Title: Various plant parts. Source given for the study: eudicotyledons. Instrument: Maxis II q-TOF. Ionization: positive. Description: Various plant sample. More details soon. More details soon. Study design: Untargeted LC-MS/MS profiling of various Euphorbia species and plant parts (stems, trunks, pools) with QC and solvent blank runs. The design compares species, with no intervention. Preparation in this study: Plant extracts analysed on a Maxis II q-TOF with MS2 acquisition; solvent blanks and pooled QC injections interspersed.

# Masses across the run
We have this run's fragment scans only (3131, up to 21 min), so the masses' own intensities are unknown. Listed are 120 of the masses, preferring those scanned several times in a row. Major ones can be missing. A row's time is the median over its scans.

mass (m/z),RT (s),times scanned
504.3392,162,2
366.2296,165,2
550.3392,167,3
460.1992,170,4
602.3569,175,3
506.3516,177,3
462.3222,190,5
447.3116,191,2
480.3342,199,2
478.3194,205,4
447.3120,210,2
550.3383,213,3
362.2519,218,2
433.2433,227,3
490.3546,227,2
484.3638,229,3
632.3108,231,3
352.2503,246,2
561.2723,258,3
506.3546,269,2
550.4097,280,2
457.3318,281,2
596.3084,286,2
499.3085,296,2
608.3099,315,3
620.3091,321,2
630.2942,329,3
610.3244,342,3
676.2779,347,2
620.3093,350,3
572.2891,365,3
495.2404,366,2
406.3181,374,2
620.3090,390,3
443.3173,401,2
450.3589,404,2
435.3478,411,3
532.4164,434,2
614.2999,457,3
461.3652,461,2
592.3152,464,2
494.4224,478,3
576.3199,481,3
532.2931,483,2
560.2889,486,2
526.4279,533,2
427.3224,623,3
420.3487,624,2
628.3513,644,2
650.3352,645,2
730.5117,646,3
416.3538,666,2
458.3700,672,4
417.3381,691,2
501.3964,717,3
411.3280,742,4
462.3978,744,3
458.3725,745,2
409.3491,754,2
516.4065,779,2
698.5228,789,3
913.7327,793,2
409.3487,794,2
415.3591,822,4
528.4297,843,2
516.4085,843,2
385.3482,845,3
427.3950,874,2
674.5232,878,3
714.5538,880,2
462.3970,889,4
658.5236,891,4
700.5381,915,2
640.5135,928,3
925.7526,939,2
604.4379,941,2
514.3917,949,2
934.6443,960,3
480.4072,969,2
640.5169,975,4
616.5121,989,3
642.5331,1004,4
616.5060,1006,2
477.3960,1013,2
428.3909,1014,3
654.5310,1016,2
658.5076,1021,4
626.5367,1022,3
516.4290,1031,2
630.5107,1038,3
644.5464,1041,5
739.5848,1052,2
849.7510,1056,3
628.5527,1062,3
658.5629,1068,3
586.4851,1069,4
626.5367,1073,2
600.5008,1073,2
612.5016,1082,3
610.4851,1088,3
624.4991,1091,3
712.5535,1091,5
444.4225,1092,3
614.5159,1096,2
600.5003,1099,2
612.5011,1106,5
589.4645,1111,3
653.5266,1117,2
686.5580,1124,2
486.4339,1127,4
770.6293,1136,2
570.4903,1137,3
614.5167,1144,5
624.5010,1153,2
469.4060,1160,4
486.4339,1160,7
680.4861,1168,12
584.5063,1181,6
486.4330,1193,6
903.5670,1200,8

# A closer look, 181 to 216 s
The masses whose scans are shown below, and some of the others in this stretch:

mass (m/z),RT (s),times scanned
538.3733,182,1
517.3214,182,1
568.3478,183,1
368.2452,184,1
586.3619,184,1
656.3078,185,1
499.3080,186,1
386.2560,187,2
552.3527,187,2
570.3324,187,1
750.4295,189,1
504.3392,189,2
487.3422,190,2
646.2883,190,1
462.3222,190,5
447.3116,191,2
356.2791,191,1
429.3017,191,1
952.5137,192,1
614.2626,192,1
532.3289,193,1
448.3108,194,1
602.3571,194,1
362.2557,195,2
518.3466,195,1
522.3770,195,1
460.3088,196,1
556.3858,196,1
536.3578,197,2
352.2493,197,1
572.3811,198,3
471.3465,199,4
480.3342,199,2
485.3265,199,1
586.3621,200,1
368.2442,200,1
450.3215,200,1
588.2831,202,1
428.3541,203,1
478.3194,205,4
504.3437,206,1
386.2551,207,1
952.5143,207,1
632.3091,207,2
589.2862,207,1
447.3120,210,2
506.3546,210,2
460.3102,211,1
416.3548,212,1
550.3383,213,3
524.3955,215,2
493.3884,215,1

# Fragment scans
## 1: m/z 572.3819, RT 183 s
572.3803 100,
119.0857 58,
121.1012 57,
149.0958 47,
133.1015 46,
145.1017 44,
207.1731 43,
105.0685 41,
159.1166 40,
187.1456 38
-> Tentative composition C30H54NO9+. Estimated probability 0.56.

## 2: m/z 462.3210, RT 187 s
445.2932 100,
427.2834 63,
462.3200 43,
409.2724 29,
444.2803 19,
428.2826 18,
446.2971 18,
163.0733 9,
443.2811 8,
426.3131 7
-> Tentative composition C27H44NO5+. A better scan would help confirm this. Estimated probability 0.74.

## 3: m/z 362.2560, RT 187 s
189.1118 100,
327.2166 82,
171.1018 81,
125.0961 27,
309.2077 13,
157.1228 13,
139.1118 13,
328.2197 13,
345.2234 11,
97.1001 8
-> C18H36NO6+; most likely C18H32O6 as [M+NH4]+. No structure assigned. Estimated probability 0.99. Class: Fatty Acyls.

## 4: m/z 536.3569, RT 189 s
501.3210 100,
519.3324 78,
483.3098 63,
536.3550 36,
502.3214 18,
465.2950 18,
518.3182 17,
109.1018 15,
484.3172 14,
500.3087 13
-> C30H50NO7+; most likely C30H46O7 as [M+NH4]+. No structure assigned. Estimated probability 0.91.

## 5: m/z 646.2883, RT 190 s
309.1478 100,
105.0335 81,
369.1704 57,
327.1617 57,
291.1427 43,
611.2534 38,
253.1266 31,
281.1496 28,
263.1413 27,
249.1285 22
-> Tentative composition C33H44NO12+. Estimated probability 0.88.

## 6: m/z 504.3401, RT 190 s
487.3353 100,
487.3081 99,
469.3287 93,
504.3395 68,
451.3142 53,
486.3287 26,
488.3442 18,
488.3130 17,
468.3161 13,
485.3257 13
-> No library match. Formula: undetermined. Precursor loses H2O to 486.3287, 2 H2O to 468.3161.

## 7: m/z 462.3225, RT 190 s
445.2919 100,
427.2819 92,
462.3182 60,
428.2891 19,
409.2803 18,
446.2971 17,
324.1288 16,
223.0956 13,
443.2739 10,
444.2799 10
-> Tentative composition C27H44NO5+.

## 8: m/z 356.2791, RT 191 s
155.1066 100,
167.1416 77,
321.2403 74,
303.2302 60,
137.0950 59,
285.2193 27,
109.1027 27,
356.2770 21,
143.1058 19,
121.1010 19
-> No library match. Formula: undetermined. Precursor loses H2O + NH3 to 321.2403.

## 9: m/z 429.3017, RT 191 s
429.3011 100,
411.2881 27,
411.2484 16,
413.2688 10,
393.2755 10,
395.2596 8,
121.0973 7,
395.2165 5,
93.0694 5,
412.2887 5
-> Composition C27H41O4+; not identified further.

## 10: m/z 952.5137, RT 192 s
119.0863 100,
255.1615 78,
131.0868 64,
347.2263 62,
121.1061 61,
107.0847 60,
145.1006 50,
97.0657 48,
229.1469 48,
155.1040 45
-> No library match. Formula: undetermined. Low-mass fragments fit 145.1006 C11H13+, 119.0863 C9H11+, 107.0847 C8H11+, 97.0657 C6H9O+.

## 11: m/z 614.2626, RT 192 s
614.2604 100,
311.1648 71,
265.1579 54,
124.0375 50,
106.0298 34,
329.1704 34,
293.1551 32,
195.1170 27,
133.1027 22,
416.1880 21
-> Tentative composition C32H40NO11+. Estimated probability 0.57.
Ranked candidates for C32H39NO11 [M+H]+: Euphorbia diterpenoid 2, C=C(C)C1C=CC(OC(C)=O)C23COC(O)(C(C)(O)C12)C1(OC(C)=O)CC(C)C(OC(C)=O)C1C3OC(=O)c1cccnc1, p=0.20 | something else, p=0.80

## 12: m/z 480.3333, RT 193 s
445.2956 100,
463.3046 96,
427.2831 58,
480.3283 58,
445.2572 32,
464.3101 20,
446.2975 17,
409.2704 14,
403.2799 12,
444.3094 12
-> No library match. Formula: undetermined. Precursor loses NH3 to 463.3046, H2O + NH3 to 445.2956, 2 H2O to 444.3094.

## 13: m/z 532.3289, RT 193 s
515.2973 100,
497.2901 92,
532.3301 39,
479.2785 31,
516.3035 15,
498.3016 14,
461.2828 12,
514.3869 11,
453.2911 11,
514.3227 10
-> Tentative composition C30H46NO7+. Estimated probability 0.59.

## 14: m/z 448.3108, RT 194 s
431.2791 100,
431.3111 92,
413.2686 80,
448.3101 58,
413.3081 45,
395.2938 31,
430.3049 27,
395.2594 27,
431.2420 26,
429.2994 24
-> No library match. Formula: undetermined.

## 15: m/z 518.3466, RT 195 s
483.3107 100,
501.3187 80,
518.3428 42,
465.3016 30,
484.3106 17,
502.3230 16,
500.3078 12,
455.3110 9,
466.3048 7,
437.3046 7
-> C30H48NO6+; most likely C30H44O6 as [M+NH4]+. No structure assigned. Estimated probability 0.94.

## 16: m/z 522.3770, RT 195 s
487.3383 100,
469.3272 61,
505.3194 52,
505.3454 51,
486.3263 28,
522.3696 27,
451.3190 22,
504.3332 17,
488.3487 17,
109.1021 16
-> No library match. Formula: undetermined. Precursor loses H2O + NH3 to 487.3383. Low-mass fragments fit 109.1021 C8H13+.

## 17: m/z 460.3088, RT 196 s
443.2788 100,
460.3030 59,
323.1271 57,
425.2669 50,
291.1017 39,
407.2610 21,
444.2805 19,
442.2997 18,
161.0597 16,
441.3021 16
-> Composition C27H42NO5+; not identified further.

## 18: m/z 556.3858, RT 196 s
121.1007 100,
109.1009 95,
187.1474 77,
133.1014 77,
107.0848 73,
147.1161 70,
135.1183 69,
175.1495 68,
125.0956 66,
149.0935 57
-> C30H54NO8+; most likely C30H50O8 as [M+NH4]+. No structure assigned. Estimated probability 0.90. Class: Prenol lipids. A better scan would help confirm this.

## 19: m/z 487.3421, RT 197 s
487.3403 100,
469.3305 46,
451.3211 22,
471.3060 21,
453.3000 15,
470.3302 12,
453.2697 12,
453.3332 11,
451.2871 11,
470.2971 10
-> Tentative composition C30H47O5+. A better scan would help confirm this.

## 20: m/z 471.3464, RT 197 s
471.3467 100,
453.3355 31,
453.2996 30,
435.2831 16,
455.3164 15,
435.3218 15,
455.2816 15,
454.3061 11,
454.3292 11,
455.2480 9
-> Composition C30H47O4+; not identified further. A better scan would help confirm this.

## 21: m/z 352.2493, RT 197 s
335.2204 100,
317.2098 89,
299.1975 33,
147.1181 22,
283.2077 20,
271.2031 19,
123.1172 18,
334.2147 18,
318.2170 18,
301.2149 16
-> Composition C20H34NO4+; not identified further.

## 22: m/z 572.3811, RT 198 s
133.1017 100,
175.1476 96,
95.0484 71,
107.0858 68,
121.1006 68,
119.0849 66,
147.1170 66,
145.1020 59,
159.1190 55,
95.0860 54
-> C30H54NO9+; most likely C30H50O9 as [M+NH4]+. No structure assigned. Estimated probability 0.88.

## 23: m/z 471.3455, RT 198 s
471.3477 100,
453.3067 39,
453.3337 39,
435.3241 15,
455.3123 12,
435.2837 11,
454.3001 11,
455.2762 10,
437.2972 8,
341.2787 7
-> Tentative composition C30H47O4+. A better scan would help confirm this.

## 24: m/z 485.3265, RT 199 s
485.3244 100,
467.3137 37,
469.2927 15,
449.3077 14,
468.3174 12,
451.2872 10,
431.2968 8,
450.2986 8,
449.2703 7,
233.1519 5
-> Tentative composition C30H45O5+. Estimated probability 0.59.

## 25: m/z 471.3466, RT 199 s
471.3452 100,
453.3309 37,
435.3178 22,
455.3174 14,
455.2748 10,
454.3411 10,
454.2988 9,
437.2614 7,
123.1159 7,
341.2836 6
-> Composition C30H47O4+; not identified further. A better scan would help confirm this.

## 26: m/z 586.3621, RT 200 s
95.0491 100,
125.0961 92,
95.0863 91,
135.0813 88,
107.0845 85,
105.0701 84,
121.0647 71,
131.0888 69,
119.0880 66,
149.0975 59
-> Composition C30H52NO10+; not identified further. A better scan would help confirm this. Estimated probability 0.94.

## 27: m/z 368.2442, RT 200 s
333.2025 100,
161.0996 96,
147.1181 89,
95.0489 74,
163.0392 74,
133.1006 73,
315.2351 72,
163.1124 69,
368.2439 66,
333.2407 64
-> Tentative composition C20H34NO5+.

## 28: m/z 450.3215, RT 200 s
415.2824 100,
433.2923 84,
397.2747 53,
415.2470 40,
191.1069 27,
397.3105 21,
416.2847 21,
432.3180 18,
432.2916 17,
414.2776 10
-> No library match. Tentative formulas, best first: C26H44NO5+, score 0.49. Precursor loses NH3 to 433.2923, H2O + NH3 to 415.2824.

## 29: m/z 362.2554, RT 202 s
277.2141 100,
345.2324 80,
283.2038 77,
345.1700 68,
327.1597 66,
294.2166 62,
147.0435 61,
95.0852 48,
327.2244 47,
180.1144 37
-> Composition C18H36NO6+; not identified further. A better scan would help confirm this.

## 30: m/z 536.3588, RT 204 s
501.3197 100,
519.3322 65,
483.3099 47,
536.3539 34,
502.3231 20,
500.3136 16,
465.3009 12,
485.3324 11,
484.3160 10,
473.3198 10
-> C30H50NO7+; most likely C30H46O7 as [M+NH4]+. No structure assigned. Estimated probability 0.92.

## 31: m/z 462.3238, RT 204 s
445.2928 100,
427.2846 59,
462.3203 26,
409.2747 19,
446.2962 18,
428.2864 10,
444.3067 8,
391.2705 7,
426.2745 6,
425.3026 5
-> C27H44NO5+; most likely C27H40O5 as [M+NH4]+. No structure assigned. Estimated probability 0.83.

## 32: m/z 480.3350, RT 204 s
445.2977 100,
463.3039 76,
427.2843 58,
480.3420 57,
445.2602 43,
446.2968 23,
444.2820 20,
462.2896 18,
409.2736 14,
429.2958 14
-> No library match. Formula: undetermined. Precursor loses H2O + NH3 to 445.2977.

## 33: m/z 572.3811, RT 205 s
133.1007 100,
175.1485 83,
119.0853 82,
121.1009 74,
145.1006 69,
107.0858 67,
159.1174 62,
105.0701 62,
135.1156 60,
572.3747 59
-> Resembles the [M+NH4]+ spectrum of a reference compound (C=C1C(OC2OC(CO)C(O)C(O)C2O)CC2C(C)(C)C(O)CCC2(C)C1CCC(C)=CCO, m/z 502.3374); the precursor differs by +C4H6O. Likely C30H50O9, observed as [M+NH4]+. The scaffold is a hypothesis.

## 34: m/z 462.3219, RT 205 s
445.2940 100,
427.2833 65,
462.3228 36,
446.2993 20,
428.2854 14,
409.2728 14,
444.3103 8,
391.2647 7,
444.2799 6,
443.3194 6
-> C27H44NO5+; most likely C27H40O5 as [M+NH4]+. No structure assigned. Estimated probability 0.82.

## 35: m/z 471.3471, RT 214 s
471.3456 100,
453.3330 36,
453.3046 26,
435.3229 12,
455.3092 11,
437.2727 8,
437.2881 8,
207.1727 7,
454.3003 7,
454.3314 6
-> Composition C30H47O4+; not identified further. A better scan would help confirm this.

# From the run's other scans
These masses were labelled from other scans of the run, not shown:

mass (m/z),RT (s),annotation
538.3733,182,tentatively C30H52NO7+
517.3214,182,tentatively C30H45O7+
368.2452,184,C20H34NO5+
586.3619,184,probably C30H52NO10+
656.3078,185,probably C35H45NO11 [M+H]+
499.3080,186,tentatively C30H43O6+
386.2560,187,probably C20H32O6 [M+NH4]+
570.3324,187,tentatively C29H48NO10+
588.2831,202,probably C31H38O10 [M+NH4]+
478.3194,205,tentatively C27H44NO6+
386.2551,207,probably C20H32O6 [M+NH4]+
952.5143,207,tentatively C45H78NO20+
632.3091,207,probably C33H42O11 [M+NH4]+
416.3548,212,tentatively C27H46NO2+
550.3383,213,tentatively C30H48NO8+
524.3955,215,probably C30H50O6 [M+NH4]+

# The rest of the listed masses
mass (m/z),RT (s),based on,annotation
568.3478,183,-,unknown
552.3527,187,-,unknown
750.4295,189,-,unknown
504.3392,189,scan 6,unknown
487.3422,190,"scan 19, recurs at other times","tentatively C30H47O5+ (perhaps background, or a peak's tail)"
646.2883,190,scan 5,tentatively C33H44NO12+
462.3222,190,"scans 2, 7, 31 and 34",probably C27H40O5 [M+NH4]+
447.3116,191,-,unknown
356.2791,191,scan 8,unknown
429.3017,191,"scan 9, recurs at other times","probably C27H41O4+ (perhaps background, or a peak's tail)"
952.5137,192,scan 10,unknown
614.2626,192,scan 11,tentatively C32H40NO11+
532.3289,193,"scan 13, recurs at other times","tentatively C30H46NO7+ (perhaps background, or a peak's tail)"
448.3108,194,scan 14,unknown
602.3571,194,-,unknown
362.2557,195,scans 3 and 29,probably C18H32O6 [M+NH4]+
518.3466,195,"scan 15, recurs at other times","probably C30H44O6 [M+NH4]+ (perhaps background, or a peak's tail)"
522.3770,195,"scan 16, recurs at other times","unknown (perhaps background, or a peak's tail)"
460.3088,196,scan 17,probably C27H42NO5+
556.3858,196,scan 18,probably C30H50O8 [M+NH4]+
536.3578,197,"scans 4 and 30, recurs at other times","probably C30H46O7 [M+NH4]+ (perhaps background, or a peak's tail)"
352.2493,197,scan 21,probably C20H34NO4+
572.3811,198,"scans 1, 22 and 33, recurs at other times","probably C30H50O9 [M+NH4]+ (perhaps background, or a peak's tail)"
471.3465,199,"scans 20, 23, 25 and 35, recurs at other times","probably C30H47O4+ (perhaps background, or a peak's tail)"
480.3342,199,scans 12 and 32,unknown
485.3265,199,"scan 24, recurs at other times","tentatively C30H45O5+ (perhaps background, or a peak's tail)"
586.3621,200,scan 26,probably C30H52NO10+
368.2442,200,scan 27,tentatively C20H34NO5+
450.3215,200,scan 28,unknown
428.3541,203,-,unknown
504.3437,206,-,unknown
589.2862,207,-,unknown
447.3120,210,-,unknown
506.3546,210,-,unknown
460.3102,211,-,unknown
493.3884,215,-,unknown